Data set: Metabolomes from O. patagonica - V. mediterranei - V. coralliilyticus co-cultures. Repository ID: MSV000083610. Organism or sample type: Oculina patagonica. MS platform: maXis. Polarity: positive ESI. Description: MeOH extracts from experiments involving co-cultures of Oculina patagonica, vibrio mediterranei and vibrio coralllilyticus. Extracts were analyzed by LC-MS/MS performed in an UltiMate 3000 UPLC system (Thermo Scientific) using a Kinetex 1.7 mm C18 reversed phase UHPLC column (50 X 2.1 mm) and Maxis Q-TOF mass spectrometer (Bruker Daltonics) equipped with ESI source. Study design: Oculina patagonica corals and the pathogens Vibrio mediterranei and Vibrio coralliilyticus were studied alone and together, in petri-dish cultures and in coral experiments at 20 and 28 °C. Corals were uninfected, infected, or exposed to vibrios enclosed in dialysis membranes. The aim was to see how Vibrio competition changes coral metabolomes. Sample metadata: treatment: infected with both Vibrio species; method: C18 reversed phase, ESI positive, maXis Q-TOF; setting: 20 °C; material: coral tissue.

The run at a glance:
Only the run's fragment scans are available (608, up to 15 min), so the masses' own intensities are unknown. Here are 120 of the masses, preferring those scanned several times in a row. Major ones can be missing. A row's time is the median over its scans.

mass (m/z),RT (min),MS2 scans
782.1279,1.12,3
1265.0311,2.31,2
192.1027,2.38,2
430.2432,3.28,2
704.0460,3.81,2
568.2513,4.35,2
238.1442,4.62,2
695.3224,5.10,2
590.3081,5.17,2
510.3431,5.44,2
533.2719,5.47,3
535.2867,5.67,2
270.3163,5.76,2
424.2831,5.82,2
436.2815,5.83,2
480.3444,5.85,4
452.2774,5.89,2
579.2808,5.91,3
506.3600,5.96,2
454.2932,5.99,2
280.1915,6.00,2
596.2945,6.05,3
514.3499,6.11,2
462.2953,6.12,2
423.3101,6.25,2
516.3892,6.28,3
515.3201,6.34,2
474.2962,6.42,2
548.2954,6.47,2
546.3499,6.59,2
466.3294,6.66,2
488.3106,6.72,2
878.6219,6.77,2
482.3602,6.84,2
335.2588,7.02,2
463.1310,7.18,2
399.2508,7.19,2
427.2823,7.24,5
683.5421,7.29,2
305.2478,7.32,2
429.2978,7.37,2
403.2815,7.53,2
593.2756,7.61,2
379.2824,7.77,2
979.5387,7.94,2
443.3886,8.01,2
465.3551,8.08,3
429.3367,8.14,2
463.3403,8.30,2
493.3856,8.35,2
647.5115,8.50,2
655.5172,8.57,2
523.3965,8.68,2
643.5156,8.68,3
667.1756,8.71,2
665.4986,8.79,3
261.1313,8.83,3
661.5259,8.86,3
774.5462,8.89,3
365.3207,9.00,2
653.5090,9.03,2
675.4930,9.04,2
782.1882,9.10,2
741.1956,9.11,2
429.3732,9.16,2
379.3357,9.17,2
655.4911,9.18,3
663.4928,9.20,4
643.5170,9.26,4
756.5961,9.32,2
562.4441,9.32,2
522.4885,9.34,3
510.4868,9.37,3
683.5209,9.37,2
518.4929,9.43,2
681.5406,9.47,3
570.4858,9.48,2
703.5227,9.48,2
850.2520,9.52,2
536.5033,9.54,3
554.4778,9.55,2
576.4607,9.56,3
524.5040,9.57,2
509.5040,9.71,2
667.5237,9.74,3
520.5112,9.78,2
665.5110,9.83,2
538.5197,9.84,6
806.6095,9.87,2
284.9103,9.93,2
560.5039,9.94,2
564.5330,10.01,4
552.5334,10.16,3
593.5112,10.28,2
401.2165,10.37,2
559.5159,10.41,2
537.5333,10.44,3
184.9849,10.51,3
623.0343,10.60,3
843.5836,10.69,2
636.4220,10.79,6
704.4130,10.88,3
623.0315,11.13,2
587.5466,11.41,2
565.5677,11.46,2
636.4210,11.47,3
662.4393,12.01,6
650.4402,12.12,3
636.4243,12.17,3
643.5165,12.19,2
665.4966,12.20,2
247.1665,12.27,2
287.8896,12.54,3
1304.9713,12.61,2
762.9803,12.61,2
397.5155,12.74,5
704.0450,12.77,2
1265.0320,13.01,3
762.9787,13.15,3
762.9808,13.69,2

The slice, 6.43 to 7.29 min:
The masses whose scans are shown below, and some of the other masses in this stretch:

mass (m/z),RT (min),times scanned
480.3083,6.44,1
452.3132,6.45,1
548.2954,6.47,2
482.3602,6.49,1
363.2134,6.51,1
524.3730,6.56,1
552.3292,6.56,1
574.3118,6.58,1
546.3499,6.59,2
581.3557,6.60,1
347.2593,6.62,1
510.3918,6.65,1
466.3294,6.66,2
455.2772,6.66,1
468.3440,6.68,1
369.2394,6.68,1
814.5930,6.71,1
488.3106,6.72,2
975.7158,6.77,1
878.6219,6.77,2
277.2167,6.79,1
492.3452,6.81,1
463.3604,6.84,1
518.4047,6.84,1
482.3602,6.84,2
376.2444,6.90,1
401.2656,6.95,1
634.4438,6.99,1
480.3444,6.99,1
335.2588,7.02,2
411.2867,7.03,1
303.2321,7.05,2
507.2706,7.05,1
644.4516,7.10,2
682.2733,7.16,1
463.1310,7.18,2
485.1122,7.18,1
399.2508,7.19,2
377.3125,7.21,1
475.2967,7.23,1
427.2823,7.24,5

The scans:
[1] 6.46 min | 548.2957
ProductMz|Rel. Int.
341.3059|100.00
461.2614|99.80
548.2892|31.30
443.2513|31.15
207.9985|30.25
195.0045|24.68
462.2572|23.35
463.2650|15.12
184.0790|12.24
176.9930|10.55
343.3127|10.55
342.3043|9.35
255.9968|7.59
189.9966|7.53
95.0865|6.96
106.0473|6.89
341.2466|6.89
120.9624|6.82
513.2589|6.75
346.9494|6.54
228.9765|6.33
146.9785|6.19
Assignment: A weak lead: LPS 18:0, C24H48NO9P, [M+Na]+.
Peaks:
- 462.2572 C20H42NNaO7P+ (loss of C4H6O2)
- 461.2614 C21H43NaO7P+ (loss of C3H5NO2)
- 341.3059 C21H41O3+
- 207.9985 C3H8NNaO6P+
- 176.9930 C3H7NaO5P+
- 95.0865 C7H11+

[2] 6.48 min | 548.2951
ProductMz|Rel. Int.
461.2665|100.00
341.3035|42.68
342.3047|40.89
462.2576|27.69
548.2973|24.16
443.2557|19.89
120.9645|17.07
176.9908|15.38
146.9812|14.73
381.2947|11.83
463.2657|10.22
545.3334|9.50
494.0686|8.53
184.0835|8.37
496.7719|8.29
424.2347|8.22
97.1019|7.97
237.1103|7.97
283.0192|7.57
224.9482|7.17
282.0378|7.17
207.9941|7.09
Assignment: A weak lead: LPS 18:0, C24H48NO9P, [M+Na]+.
Peaks:
- 548.2973 precursor
- 462.2576 C20H42NNaO7P+ (loss of C4H6O2)
- 341.3035 C21H41O3+
- 237.1103 C11H18NaO4+
- 146.9812 C2H5NaO4P+
- 97.1019 C7H13+

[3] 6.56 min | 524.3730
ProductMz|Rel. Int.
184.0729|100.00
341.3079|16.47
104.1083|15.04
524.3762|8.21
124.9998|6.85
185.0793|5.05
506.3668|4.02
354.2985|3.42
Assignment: lysophosphatidylcholine; LPC 18:0; C26H54NO7P; [M+H]+.
Peaks:
- 524.3762 precursor
- 184.0729 C5H15NO4P+
- 124.9998 C2H6O4P+
- 104.1083 C5H14NO+

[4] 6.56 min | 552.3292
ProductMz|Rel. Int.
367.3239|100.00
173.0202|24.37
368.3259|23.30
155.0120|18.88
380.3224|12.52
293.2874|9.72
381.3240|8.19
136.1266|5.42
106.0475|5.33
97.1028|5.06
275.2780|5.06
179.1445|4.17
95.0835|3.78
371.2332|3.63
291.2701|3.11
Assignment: The ion is C26H51NO9P+.
Peaks:
- 367.3239 C23H43O3+ (loss of C3H8NO6P)
- 179.1445 C12H19O+
- 173.0202 C3H10O6P+

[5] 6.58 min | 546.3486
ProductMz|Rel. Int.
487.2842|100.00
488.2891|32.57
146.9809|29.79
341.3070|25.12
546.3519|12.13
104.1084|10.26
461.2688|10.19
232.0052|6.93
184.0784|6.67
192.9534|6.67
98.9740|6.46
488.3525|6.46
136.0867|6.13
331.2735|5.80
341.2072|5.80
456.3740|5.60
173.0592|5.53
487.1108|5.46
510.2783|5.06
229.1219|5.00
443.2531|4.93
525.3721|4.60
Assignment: A weak lead: LPC 18:0, C26H54NO7P, [M+Na]+.

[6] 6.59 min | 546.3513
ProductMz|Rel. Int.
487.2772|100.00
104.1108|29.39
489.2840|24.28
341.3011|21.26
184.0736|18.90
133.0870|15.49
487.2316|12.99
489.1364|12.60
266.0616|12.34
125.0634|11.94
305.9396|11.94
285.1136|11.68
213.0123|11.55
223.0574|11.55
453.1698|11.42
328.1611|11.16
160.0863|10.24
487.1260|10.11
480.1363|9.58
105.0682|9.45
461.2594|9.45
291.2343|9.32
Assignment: A weak lead: LPC 18:0, C26H54NO7P, [M+Na]+. This scan alone may not settle the call.
Peaks:
- 487.2772 C23H45NaO7P+ (loss of C3H9N)
- 291.2343 C19H31O2+
- 213.0123 C3H11NaO7P+

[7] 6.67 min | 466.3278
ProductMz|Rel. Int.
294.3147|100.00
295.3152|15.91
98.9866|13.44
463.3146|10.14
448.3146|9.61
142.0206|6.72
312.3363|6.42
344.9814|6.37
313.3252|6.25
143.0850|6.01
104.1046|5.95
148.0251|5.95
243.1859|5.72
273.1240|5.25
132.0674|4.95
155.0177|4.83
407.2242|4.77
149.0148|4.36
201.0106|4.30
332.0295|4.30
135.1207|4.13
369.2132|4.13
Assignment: A weak lead: LPE O-18:1, C23H48NO6P, [M+H]+.
Peaks:
- 294.3147 C20H40N+ (loss of C3H9O6P)
- 143.0850 C11H11+

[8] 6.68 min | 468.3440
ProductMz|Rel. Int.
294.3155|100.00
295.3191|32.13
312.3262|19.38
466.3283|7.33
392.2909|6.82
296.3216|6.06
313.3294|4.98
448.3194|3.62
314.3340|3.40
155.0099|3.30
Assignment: Probably LPE O-18:0, C23H50NO6P, as [M+H]+.
Peaks:
- 392.2909 C20H43NO4P+ (loss of C3H8O2)
- 312.3262 C20H42NO+ (loss of C3H9O5P)
- 294.3155 C20H40N+

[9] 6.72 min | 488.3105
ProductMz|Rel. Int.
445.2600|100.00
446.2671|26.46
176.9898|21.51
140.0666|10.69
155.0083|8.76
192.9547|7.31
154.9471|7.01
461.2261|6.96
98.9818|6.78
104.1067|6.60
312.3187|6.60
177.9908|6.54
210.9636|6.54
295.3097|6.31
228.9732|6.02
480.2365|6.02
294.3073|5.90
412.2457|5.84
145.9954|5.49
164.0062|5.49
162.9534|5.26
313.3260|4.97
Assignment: Elutes with scan 7, and the two masses fit one molecule, C23H48NO6P, as [M+H]+ there and [M+Na]+ here. A weak lead: LPE O-18:1, C23H48NO6P, [M+Na]+.
Peaks:
- 446.2671 C20H42NNaO6P+ (loss of C3H6)
- 104.1067 C5H14NO+

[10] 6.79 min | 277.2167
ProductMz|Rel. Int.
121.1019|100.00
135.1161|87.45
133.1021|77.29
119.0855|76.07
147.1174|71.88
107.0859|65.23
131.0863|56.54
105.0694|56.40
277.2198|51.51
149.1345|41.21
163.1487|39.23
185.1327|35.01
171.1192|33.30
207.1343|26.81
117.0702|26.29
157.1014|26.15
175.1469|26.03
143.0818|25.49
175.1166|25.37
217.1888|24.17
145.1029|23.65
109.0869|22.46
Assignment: Ranked ion formulas (unconfirmed): C18H29O2+ 0.61. If C18H29O2+: fragment formulas: 175.1469 C13H19+, 163.1487 C12H19+, 147.1174 C11H15+, 135.1161 C10H15+, 133.1021 C10H13+, 131.0863 C10H11+, 121.1019 C9H13+, 119.0855 C9H11+, 117.0702 C9H9+, 107.0859 C8H11+, 105.0694 C8H9+. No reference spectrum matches.

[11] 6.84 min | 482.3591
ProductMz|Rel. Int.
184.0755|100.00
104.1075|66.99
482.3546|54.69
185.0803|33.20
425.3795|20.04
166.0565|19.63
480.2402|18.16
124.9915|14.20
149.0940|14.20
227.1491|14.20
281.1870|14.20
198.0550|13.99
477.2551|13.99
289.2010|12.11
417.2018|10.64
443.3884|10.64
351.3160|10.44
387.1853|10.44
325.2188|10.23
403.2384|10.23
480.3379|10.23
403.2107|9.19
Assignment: Small ions: 104.1075 C5H14NO+. No confident formula. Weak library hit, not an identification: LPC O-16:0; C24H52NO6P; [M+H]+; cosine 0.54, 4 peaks.

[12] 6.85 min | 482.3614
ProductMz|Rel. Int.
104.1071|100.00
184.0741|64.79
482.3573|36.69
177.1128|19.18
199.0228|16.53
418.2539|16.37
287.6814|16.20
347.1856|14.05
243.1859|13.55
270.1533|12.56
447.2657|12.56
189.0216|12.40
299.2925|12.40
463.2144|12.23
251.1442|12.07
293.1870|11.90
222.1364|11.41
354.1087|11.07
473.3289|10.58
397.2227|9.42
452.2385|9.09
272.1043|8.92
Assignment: Best ion formula, uncertain: C24H53NO6P+. This scan alone may not settle the call.
Peaks:
- 482.3573 precursor
- 299.2925 C19H39O2+ (loss of C5H14NO4P)
- 293.1870 C14H30O4P+ (loss of C10H23NO2)
- 184.0741 C5H15NO4P+
- 104.1071 C5H14NO+

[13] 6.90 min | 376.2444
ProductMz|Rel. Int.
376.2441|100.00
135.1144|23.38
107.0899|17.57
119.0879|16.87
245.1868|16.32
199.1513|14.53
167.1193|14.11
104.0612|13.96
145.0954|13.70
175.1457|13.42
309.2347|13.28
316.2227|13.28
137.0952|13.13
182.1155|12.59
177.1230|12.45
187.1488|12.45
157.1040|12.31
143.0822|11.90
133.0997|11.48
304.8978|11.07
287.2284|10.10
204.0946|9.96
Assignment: Neutral losses: C2H4O2 to 316.2227. Small ions: 167.1193 C9H15N2O+. No confident formula. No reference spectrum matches.

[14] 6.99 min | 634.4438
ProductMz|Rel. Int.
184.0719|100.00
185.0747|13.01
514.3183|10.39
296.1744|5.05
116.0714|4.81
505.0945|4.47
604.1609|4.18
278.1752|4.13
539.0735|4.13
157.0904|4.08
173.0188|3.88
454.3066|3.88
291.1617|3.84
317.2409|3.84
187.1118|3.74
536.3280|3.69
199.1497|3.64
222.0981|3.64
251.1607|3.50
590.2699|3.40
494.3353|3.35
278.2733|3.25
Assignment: Lipid: PC 25:1 (C33H64NO8P, [M+H]+).
Peaks:
- 278.1752 C16H24NO3+
- 184.0719 C5H15NO4P+
- 116.0714 C5H10NO2+

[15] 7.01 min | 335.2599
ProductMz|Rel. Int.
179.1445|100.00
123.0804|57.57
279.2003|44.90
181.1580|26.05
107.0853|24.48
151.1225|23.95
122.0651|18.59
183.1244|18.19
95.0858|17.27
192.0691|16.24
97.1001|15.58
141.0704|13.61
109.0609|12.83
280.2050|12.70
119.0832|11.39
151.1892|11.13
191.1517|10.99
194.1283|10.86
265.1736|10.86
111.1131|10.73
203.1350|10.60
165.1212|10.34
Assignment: Best ion formula, uncertain: C21H35O3+. This scan alone may not settle the call.
Peaks:
- 181.1580 C12H21O+ (loss of C9H14O2)
- 179.1445 C12H19O+ (loss of C9H16O2)
- 141.0704 C11H9+
- 123.0804 C8H11O+
- 107.0853 C8H11+
- 97.1001 C7H13+
- 95.0858 C7H11+

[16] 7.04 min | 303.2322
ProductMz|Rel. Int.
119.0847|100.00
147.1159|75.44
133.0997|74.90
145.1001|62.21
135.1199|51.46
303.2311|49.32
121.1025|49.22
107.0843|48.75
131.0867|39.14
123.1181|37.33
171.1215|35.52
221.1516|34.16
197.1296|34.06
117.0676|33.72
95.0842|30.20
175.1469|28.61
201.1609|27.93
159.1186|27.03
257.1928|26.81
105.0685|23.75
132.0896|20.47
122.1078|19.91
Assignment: The ion is C20H31O2+. This scan alone may not settle the call.

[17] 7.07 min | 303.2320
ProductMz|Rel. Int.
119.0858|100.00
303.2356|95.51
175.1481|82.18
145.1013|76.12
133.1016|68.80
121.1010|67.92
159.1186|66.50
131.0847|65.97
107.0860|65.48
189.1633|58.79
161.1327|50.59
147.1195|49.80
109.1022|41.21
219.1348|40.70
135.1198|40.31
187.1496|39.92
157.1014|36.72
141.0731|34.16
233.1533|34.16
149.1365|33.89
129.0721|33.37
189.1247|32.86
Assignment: Ranked ion formulas (unconfirmed): C20H31O2+ 0.90. If C20H31O2+: fragment formulas: 233.1533 C15H21O2+, 189.1633 C14H21+, 187.1496 C14H19+, 175.1481 C13H19+, 161.1327 C12H17+, 157.1014 C12H13+, 145.1013 C11H13+, 133.1016 C10H13+, 131.0847 C10H11+, 121.1010 C9H13+, 119.0858 C9H11+, 109.1022 C8H13+, 107.0860 C8H11+. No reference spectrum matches.

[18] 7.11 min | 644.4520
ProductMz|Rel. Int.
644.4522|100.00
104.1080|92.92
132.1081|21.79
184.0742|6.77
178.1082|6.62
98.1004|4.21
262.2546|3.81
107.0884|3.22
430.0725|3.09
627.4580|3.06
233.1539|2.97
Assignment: Best ion formula, uncertain: C38H62NO7+.
Peaks:
- 644.4522 precursor
- 262.2546 C18H32N+
- 178.1082 C7H16NO4+
- 104.1080 C5H14NO+
Possible structures for C38H61NO7 [M+H]+ (probability):
- CCC=CCC=CCC=CCC=CCC=CCC=CCC=CCCCCCC(=O)OCC(O)COC(OCC[N+](C)(C)C)C(=O)[O-] (29%)
- something else (71%)

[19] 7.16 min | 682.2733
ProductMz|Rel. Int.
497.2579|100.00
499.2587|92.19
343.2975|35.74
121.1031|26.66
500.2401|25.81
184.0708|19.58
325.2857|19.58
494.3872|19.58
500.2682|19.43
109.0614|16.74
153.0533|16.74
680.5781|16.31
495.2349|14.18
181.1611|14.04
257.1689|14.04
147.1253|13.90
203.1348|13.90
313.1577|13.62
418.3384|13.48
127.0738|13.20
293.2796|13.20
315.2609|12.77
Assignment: Small ions: 147.1253 C5H15N4O+. No confident formula. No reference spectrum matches.

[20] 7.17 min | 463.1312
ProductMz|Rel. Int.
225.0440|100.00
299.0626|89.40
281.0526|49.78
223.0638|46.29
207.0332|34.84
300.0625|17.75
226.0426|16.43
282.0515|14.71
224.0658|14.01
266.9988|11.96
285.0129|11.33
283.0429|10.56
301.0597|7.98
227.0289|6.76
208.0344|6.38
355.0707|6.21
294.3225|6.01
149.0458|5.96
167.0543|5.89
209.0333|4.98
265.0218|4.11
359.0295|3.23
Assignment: No confident formula. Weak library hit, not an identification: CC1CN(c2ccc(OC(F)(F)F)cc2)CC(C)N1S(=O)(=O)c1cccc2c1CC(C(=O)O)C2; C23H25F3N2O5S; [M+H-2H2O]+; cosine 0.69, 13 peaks.

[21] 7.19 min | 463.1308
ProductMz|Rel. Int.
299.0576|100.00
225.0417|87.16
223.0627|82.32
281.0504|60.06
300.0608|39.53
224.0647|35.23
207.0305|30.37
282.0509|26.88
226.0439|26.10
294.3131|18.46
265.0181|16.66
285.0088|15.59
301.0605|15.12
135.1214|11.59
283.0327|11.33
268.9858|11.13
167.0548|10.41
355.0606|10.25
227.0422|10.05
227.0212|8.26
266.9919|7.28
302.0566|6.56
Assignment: Reads as siloxane background ion.

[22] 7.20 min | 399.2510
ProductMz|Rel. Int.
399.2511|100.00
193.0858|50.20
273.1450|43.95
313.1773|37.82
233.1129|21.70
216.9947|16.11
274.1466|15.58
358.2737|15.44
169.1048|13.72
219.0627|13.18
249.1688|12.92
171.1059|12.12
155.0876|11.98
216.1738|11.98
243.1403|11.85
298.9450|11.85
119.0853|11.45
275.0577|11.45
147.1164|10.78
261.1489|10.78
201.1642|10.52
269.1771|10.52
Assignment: Best ion formula, uncertain: C23H36NaO4+. This scan alone may not settle the call.

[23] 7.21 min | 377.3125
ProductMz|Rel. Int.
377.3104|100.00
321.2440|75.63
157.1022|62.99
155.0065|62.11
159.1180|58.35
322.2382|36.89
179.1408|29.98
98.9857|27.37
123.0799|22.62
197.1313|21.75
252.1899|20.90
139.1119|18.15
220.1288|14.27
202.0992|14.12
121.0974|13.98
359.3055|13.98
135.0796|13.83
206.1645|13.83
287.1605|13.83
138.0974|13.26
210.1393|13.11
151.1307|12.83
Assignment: Small ions: 159.1180 C12H15+, 157.1022 C12H13+. No confident formula. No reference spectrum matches.

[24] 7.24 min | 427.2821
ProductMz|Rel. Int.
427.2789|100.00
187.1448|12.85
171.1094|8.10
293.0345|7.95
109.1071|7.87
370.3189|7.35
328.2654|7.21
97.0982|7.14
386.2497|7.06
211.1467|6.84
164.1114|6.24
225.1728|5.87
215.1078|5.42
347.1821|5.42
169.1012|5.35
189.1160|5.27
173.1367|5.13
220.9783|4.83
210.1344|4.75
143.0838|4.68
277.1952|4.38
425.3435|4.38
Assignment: Small ions: 169.1012 C13H13+. No confident formula. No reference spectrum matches.

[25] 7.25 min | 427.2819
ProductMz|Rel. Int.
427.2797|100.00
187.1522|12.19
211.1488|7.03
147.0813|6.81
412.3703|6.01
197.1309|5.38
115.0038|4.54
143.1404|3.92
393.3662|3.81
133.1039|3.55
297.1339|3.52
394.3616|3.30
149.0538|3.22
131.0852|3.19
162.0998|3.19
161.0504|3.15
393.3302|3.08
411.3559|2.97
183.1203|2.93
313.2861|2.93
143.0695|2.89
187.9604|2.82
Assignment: Small ions: 115.0038 C4H3O4+. No confident formula. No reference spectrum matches.

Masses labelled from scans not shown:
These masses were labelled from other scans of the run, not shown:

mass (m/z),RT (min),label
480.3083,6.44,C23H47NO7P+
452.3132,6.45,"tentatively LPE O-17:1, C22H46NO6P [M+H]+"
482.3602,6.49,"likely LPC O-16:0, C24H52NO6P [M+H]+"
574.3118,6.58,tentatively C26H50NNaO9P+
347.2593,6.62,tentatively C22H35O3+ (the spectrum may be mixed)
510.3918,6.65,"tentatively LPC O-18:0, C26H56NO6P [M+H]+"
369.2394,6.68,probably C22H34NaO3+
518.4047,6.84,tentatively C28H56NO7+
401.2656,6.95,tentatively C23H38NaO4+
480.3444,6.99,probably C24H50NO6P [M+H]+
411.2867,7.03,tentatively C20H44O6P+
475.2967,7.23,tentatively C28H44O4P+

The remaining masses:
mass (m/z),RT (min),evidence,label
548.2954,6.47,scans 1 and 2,"tentatively LPS 18:0, C24H48NO9P [M+Na]+"
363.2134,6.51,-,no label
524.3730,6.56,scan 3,"LPC 18:0, C26H54NO7P [M+H]+"
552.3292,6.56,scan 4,C26H51NO9P+
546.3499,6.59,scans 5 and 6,"tentatively LPC 18:0, C26H54NO7P [M+Na]+"
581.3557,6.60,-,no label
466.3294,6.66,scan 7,"tentatively LPE O-18:1, C23H48NO6P [M+H]+"
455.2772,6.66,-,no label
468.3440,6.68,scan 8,"likely LPE O-18:0, C23H50NO6P [M+H]+"
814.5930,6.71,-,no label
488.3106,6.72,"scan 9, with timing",probably [M+Na]+ of the molecule that gives 466.3294 (tentatively LPE O-18:1)
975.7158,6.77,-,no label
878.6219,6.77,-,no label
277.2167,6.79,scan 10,no label
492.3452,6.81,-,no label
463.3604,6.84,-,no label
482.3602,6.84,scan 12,tentatively C24H53NO6P+
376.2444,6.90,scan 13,no label
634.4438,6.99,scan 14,"PC 25:1, C33H64NO8P [M+H]+"
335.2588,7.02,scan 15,tentatively C21H35O3+
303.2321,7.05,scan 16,probably C20H31O2+
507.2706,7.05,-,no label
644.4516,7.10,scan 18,tentatively C38H62NO7+
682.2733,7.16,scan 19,no label
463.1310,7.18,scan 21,probably a siloxane background ion
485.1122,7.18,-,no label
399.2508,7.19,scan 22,tentatively C23H36NaO4+
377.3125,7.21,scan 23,no label
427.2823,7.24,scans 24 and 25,no label

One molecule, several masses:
- At 6.66 min, 2 masses probably come from one molecule, tentatively LPE O-18:1 (C23H48NO6P): 466.3294 [M+H]+ and 488.3106 [M+Na]+.